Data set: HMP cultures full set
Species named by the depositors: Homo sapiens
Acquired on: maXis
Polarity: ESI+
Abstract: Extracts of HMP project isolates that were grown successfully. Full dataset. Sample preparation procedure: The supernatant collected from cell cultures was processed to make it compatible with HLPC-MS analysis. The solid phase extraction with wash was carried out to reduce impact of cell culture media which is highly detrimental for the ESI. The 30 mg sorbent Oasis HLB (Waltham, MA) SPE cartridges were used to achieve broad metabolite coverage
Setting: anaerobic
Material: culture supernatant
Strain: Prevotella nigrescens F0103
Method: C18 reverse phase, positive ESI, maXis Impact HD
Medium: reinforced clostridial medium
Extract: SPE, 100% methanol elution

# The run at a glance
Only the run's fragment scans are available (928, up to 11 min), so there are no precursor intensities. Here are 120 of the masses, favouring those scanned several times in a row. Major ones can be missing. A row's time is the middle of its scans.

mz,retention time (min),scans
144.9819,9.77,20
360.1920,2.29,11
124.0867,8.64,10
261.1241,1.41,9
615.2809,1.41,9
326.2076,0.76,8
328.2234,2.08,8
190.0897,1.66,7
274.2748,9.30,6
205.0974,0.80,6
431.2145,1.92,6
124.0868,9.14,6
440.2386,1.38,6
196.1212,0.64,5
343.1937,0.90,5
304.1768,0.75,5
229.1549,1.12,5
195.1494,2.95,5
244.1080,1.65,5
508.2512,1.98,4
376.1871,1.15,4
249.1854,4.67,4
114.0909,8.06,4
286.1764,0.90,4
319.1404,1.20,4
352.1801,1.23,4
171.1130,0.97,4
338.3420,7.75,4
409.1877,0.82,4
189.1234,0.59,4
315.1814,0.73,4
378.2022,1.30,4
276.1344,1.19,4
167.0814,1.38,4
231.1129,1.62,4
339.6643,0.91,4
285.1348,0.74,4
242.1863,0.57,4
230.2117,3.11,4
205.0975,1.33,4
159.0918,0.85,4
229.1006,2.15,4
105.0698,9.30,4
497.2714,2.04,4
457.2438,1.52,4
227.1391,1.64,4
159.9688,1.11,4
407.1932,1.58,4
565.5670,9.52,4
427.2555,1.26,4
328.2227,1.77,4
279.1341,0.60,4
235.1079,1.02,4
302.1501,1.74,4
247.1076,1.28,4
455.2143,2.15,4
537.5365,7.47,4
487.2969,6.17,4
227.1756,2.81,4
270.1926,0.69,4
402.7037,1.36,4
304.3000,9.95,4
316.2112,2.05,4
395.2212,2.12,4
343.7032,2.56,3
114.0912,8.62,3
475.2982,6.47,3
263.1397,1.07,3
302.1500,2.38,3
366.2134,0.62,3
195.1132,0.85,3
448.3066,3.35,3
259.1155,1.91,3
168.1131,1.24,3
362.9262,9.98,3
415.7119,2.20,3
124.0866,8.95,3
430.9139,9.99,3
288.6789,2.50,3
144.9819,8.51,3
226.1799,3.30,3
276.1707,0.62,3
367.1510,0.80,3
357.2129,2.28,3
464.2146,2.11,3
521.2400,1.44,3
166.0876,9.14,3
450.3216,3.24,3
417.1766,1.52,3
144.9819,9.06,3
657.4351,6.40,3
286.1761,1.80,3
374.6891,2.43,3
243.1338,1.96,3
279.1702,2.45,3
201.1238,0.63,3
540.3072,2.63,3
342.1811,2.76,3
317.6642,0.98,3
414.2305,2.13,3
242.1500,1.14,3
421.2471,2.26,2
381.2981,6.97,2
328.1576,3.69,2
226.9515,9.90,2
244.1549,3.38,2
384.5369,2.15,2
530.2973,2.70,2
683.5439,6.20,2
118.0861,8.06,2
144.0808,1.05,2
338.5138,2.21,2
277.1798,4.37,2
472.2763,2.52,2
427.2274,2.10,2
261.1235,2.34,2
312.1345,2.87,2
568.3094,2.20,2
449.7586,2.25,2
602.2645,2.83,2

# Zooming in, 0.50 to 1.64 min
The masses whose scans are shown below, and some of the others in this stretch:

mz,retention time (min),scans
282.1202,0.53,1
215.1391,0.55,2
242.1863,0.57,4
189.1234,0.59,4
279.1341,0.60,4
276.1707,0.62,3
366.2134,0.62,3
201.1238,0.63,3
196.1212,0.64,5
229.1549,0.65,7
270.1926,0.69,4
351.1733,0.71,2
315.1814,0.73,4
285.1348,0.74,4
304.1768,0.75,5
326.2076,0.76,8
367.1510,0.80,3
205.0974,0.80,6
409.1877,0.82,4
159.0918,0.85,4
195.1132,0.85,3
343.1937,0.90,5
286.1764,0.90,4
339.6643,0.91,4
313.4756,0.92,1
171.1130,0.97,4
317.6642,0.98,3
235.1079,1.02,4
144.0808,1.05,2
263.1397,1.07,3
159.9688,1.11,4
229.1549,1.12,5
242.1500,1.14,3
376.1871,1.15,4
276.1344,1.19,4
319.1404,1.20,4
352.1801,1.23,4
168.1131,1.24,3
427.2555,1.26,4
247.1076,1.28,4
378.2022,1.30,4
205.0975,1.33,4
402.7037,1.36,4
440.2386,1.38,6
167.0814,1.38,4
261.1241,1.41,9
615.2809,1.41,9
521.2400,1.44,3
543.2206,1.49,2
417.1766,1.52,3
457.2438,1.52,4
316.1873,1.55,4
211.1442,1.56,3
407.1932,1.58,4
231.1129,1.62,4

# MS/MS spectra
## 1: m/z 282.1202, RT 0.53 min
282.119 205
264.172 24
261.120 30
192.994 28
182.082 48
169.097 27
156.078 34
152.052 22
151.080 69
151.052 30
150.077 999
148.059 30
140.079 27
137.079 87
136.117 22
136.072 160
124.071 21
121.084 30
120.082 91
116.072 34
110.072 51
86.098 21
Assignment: The ion is C11H16N5O4+. Estimated probability 1.00.
Peak assignments: m/z 282.119 C11H16N5O4+ (precursor) | m/z 182.082 C9H12NO3+ | m/z 150.077 C6H8N5+ | m/z 136.072 C3H10N3O3+ | m/z 110.072 C5H8N3+

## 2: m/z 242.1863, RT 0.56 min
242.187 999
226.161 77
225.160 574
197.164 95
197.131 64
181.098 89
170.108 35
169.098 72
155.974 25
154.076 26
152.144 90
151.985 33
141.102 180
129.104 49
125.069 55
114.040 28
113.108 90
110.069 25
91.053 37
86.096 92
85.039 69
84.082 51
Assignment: Likely formula C12H23N3O2 ([M+H]+, ion C12H24N3O2+). Estimated probability 0.70.
Chance of each structure for C12H23N3O2 [M+H]+: 3-(4-aminobutyl)-6-(2-methylpropyl)piperazine-2,5-dione, CC(C)CC1NC(=O)C(CCCCN)NC1=O 0.40 | 3-(4-aminobutyl)-6-[(2S)-butan-2-yl]piperazine-2,5-dione, CCC(C)C1NC(=O)C(CCCCN)NC1=O (in silico) 0.10 | none of these 0.50
Peak assignments: m/z 242.187 C12H24N3O2+ (precursor) | m/z 225.160 C12H21N2O2+ | m/z 197.164 C11H21N2O+ | m/z 169.098 C8H13N2O2+ | m/z 152.144 C10H18N+ | m/z 141.102 C7H13N2O+ | m/z 113.108 C6H13N2+ | m/z 91.053 C7H7+ | m/z 86.096 C5H12N+ | m/z 85.039 C3H5N2O+

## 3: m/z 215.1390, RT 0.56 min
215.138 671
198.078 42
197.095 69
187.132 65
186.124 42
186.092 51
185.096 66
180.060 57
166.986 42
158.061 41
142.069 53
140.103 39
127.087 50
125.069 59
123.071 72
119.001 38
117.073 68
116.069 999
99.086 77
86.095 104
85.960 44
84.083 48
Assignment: Likely formula C10H18N2O3 ([M+H]+, ion C10H19N2O3+). Estimated probability 0.85.
Peak assignments: m/z 215.138 C10H19N2O3+ (precursor) | m/z 127.087 C6H11N2O+ | m/z 116.069 C5H10NO2+ | m/z 86.095 C5H12N+

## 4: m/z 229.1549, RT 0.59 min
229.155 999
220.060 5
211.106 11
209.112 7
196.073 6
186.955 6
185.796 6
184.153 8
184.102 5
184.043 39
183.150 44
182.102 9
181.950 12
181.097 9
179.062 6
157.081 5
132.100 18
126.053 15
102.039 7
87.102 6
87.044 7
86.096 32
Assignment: The ion is C11H21N2O3+. A better scan would help confirm this.

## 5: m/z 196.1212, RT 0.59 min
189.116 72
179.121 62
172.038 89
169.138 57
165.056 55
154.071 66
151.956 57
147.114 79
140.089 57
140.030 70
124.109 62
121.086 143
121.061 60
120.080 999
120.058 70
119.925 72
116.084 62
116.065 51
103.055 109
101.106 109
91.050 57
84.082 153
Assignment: No confident formula. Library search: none.

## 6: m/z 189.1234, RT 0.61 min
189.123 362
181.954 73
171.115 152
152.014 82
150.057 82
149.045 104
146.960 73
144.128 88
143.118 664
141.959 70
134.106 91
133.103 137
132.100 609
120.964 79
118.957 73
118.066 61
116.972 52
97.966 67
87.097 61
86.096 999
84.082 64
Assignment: [M+H]+ of C8H16N2O3; a weak lead is Gly-Leu, CC(C)CC(NC(=O)CN)C(=O)O or something close to it. Estimated probability 0.55. Likely class: Carboxylic acids and derivatives. A better scan would help confirm this.
Peak assignments: m/z 189.123 C8H17N2O3+ (precursor) | m/z 143.118 C7H15N2O+ | m/z 118.066 C8H8N+ | m/z 86.096 C5H12N+ | m/z 84.082 C5H10N+

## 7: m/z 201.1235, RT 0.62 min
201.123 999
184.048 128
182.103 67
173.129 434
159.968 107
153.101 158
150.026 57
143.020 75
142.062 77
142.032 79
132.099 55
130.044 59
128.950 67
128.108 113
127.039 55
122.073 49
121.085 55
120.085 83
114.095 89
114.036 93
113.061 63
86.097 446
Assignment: Ion formula probably C9H17N2O3+.

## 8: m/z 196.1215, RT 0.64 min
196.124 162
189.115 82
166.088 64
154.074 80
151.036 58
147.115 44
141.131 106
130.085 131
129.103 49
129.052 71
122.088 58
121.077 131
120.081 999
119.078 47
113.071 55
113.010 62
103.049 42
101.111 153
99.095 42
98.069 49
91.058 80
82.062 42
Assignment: No confident formula. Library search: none.

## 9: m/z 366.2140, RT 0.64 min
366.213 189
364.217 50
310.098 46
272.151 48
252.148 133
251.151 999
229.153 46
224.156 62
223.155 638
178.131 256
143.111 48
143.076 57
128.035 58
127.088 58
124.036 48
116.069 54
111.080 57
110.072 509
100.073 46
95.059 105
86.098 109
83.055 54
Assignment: [M+H]+ of C17H27N5O4; a weak lead is CC(C)CC(NC(=O)C(N)Cc1cnc[nH]1)C(=O)N1CCCC1C(=O)O or something close to it. Estimated probability 0.52. Likely class: Carboxylic acids and derivatives.
Chance of each structure for C17H27N5O4 [M+H]+: CC(C)CC(NC(=O)C(N)Cc1cnc[nH]1)C(=O)N1CCCC1C(=O)O 0.44 | CCC(C)C(NC(=O)C(N)Cc1cnc[nH]1)C(=O)N1CCCC1C(=O)O 0.16 | none of these 0.40
Peak assignments: m/z 366.213 C17H28N5O4+ (precursor) | m/z 272.151 C14H18N5O+ | m/z 252.148 C16H18N3+ | m/z 223.155 C11H19N4O+ | m/z 128.035 C5H6NO3+ | m/z 111.080 C7H11O+ | m/z 110.072 C5H8N3+ | m/z 95.059 C5H7N2+

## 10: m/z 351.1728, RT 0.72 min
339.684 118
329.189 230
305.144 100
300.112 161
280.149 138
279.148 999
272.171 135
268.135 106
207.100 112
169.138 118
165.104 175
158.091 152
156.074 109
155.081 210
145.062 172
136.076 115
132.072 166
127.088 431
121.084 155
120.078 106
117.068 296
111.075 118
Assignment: Fragments with one fitting formula: 136.076 C8H10NO+, 127.088 C6H11N2O+. No confident formula. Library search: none.

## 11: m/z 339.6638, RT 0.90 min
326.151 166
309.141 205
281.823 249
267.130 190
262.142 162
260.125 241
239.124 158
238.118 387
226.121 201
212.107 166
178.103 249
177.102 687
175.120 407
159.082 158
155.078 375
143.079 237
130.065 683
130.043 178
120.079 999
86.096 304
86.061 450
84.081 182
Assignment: Fragments with one fitting formula: 130.065 C9H8N+, 86.096 C5H12N+, 86.061 C4H8NO+, 84.081 C5H10N+. Often a marker: 130.065 (indole methylene), 86.096 (leucine or isoleucine immonium), 84.081 (lysine or pipecolate immonium); isomers are possible. No confident formula. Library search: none.

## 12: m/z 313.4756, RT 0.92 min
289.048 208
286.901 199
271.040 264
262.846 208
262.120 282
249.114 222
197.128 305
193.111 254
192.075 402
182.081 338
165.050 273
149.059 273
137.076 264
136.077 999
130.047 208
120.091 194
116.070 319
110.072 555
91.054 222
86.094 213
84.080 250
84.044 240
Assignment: Fragments with one fitting formula: 91.054 C7H7+, 84.080 C5H10N+, 84.044 C4H6NO+. Often a marker: 91.054 (benzyl or tropylium), 84.080 (lysine or pipecolate immonium), 84.044 (glutamate or glutamine fragment); isomers are possible. No confident formula. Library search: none.

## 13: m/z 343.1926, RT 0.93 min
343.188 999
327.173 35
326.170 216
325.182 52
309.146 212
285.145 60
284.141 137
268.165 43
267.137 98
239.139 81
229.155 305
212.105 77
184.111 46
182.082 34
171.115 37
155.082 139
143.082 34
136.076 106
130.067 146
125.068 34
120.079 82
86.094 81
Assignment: Neutral losses: H2O to 325.182. No confident formula. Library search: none.

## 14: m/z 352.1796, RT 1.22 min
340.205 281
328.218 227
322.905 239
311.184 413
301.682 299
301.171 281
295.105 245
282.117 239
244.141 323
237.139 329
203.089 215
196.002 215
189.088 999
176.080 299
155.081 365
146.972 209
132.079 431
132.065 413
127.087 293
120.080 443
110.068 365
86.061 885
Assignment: Fragments with one fitting formula: 132.065 C5H10NO3+, 86.061 C4H8NO+. No confident formula. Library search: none.

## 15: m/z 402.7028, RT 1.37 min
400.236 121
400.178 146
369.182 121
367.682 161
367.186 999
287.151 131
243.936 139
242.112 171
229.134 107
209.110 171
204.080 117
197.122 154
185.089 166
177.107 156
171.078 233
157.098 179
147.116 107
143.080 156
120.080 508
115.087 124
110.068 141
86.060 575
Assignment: Fragments with one fitting formula: 147.116 C11H15+, 115.087 C5H11N2O+, 86.060 C4H8NO+. No confident formula. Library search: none.

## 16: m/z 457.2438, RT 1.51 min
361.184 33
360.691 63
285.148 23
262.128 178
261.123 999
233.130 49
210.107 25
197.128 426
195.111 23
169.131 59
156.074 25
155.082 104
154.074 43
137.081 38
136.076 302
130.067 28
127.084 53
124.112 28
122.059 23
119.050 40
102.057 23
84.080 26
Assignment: [M+H]+ of C24H32N4O5; a weak lead is Mabetailiamide, CC(C)C1NC(=O)C2CCCN2C(=O)C(Cc2ccc(O)cc2)NC(=O)C2CCCN2C1=O or something close to it. Estimated probability 0.57.
Peak assignments: m/z 261.123 C14H17N2O3+ | m/z 197.128 C10H17N2O2+ | m/z 155.082 C7H11N2O2+ | m/z 136.076 C8H10NO+

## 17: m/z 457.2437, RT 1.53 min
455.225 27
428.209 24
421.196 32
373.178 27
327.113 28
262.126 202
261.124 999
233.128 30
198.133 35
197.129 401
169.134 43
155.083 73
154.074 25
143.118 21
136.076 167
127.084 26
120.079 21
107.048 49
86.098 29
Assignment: [M+H]+ of C24H32N4O5; a weak lead is Mabetailiamide, CC(C)C1NC(=O)C2CCCN2C(=O)C(Cc2ccc(O)cc2)NC(=O)C2CCCN2C1=O or something close to it. Estimated probability 0.58. Likely class: Carboxylic acids and derivatives.
Peak assignments: m/z 261.124 C14H17N2O3+ | m/z 197.129 C10H17N2O2+ | m/z 169.134 C9H17N2O+ | m/z 136.076 C8H10NO+ | m/z 107.048 C7H7O+

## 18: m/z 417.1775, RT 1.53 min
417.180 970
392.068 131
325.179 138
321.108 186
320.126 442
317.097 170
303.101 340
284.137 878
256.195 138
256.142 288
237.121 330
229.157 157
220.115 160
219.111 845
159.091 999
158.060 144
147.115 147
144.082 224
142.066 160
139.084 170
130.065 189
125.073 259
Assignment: [M+H]+ of C20H24N4O6; a weak lead is O=C(O)CC(NC(=O)C(Cc1c[nH]c2ccccc12)NC(=O)C1CCCN1)C(=O)O or something close to it. A better scan would help confirm this. Estimated probability 0.60.
Peak assignments: m/z 417.180 C20H25N4O6+ (precursor) | m/z 325.179 C19H23N3O2+• | m/z 321.108 C15H17N2O6+ | m/z 303.101 C18H13N3O2+• | m/z 284.137 C16H18N3O2+ | m/z 256.142 C15H18N3O+ | m/z 229.157 C14H19N3+• | m/z 159.091 C10H11N2+ | m/z 158.060 C10H8NO+ | m/z 142.066 C10H8N+ | m/z 130.065 C9H8N+

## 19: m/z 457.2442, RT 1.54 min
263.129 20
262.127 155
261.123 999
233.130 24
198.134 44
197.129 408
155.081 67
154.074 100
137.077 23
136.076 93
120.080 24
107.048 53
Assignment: [M+H]+ of C24H32N4O5; a weak lead is Mabetailiamide, CC(C)C1NC(=O)C2CCCN2C(=O)C(Cc2ccc(O)cc2)NC(=O)C2CCCN2C1=O or something close to it. Estimated probability 0.59.
Peak assignments: m/z 261.123 C14H17N2O3+ | m/z 197.129 C10H17N2O2+ | m/z 155.081 C7H11N2O2+ | m/z 154.074 C7H10N2O2+• | m/z 136.076 C8H10NO+

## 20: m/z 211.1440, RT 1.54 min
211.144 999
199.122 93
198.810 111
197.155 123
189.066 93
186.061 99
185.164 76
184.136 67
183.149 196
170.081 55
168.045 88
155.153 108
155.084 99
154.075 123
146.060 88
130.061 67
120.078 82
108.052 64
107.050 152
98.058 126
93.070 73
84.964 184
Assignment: Ion formula probably C11H19N2O2+.

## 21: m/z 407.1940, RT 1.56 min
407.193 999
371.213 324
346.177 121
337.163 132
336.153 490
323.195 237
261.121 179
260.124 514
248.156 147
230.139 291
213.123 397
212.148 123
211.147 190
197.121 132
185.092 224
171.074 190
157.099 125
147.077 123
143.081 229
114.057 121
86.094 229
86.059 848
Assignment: Likely formula C19H26N4O6 ([M+H]+, ion C19H27N4O6+). A better scan would help confirm this. Estimated probability 0.83.
Peak assignments: m/z 407.193 C19H27N4O6+ (precursor) | m/z 346.177 C18H24N3O4+ | m/z 336.153 C16H22N3O5+ | m/z 323.195 C17H27N2O4+ | m/z 260.124 C10H18N3O5+ | m/z 230.139 C11H20NO4+ | m/z 213.123 C10H17N2O3+ | m/z 211.147 C16H19+ | m/z 197.121 C14H15N+• | m/z 185.092 C8H13N2O3+ | m/z 147.077 C5H11N2O3+ | m/z 143.081 C6H11N2O2+

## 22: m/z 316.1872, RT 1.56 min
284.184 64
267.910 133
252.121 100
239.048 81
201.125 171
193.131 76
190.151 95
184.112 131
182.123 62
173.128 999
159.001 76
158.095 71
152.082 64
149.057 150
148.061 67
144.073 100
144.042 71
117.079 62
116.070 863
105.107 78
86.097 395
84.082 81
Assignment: Likely formula C14H25N3O5 ([M+H]+, ion C14H26N3O5+). A better scan would help confirm this. Estimated probability 0.78.
Chance of each structure for C14H25N3O5 [M+H]+: Thr-Val-Pro, CC(C)C(NC(=O)C(N)C(C)O)C(=O)N1CCCC1C(=O)O 0.10 | Ser-Leu-Pro, CC(C)CC(NC(=O)C(N)CO)C(=O)N1CCCC1C(=O)O 0.09 | Ser-Ile-Pro, CCC(C)C(NC(=O)C(N)CO)C(=O)N1CCCC1C(=O)O 0.08 | Leu-Ser-Pro, CC(C)CC(N)C(=O)NC(CO)C(=O)N1CCCC1C(=O)O 0.06 | Ile-Ser-Pro, CCC(C)C(N)C(=O)NC(CO)C(=O)N1CCCC1C(=O)O 0.05 | none of these 0.62
Peak assignments: m/z 201.125 C12H15N3+• | m/z 184.112 C13H14N+ | m/z 173.128 C8H17N2O2+ | m/z 152.082 C7H10N3O+ | m/z 149.057 C7H7N3O+• | m/z 148.061 C5H10NO4+ | m/z 116.070 C5H10NO2+ | m/z 86.097 C5H12N+

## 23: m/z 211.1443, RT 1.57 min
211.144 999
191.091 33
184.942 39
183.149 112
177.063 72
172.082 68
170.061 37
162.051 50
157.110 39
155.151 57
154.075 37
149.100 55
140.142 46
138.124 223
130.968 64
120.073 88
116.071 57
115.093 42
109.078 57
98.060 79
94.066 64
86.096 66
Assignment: Ion formula probably C11H19N2O2+.

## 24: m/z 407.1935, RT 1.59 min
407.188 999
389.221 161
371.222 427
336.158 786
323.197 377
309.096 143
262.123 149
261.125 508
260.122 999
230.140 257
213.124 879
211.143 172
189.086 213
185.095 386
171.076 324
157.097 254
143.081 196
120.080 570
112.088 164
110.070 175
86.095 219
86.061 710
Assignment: Fragments with one fitting formula: 86.095 C5H12N+, 86.061 C4H8NO+. Often a marker: 86.095 (leucine or isoleucine immonium); isomers are possible. No confident formula. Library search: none.

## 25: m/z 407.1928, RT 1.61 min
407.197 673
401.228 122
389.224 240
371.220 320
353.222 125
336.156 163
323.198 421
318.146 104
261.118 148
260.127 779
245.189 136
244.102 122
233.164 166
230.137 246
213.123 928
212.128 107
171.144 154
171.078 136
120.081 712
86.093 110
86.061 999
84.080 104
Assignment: Fragments with one fitting formula: 86.061 C4H8NO+, 84.080 C5H10N+. No confident formula. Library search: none.

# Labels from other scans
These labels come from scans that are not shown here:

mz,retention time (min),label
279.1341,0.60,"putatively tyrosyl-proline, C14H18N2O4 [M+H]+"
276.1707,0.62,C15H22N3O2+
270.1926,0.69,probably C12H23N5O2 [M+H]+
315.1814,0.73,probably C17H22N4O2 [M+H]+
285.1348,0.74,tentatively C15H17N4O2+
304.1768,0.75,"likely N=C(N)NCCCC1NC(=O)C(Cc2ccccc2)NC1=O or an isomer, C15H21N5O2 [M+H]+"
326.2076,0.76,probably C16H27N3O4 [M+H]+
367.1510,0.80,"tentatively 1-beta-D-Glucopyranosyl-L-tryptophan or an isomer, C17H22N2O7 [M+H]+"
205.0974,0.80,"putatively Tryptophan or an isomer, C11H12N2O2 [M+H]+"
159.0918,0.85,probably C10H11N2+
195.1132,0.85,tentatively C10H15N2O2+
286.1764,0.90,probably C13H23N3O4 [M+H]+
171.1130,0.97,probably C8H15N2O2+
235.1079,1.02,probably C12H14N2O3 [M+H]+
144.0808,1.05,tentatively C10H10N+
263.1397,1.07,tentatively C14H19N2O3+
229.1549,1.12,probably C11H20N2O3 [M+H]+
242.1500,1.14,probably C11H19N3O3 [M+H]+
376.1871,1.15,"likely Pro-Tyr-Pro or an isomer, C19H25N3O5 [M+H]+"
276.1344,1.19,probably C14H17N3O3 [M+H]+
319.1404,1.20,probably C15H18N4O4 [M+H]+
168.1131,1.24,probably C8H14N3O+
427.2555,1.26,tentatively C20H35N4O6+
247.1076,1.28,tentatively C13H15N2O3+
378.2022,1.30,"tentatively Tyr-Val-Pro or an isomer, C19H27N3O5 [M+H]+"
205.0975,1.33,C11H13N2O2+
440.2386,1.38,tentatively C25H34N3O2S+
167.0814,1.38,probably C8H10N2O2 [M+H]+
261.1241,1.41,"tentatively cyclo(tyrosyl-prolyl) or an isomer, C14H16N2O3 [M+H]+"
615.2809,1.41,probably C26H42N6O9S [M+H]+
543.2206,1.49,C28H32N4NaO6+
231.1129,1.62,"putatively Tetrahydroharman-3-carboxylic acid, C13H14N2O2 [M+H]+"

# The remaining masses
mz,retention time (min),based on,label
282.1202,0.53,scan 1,C11H16N5O4+
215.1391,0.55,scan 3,probably C10H18N2O3 [M+H]+
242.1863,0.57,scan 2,probably C12H23N3O2 [M+H]+
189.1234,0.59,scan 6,"tentatively Gly-Leu or an isomer, C8H16N2O3 [M+H]+"
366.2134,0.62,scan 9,"tentatively CC(C)CC(NC(=O)C(N)Cc1cnc[nH]1)C(=O)N1CCCC1C(=O)O or an isomer, C17H27N5O4 [M+H]+"
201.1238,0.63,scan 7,tentatively C9H17N2O3+
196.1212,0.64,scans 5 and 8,unassigned
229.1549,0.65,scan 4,probably C11H21N2O3+
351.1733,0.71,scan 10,unassigned
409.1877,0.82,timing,probably [2M+H]+ of the molecule that gives 205.0974 (putatively Tryptophan or an isomer)
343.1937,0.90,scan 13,unassigned
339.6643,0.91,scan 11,unassigned
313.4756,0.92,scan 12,unassigned
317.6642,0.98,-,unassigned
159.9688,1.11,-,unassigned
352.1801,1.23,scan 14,unassigned
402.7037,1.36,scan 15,unassigned
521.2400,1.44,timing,probably [2M+H]+ of the molecule that gives 261.1241 (tentatively cyclo(tyrosyl-prolyl) or an isomer)
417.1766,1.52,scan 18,"tentatively O=C(O)CC(NC(=O)C(Cc1c[nH]c2ccccc12)NC(=O)C1CCCN1)C(=O)O or an isomer, C20H24N4O6 [M+H]+"
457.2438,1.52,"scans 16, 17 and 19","tentatively Mabetailiamide or an isomer, C24H32N4O5 [M+H]+"
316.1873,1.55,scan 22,probably C14H25N3O5 [M+H]+
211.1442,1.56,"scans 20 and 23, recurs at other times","tentatively C11H19N2O2+ (perhaps background, or a peak's tail)"
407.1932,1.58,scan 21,probably C19H26N4O6 [M+H]+

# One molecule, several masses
- At 0.80 min, 2 masses probably come from one molecule, putatively Tryptophan or an isomer (C11H12N2O2): 205.0974 [M+H]+ and 409.1877 [2M+H]+.
- At 1.41 min, 2 masses probably come from one molecule, tentatively cyclo(tyrosyl-prolyl) or an isomer (C14H16N2O3): 261.1241 [M+H]+ and 521.2400 [2M+H]+.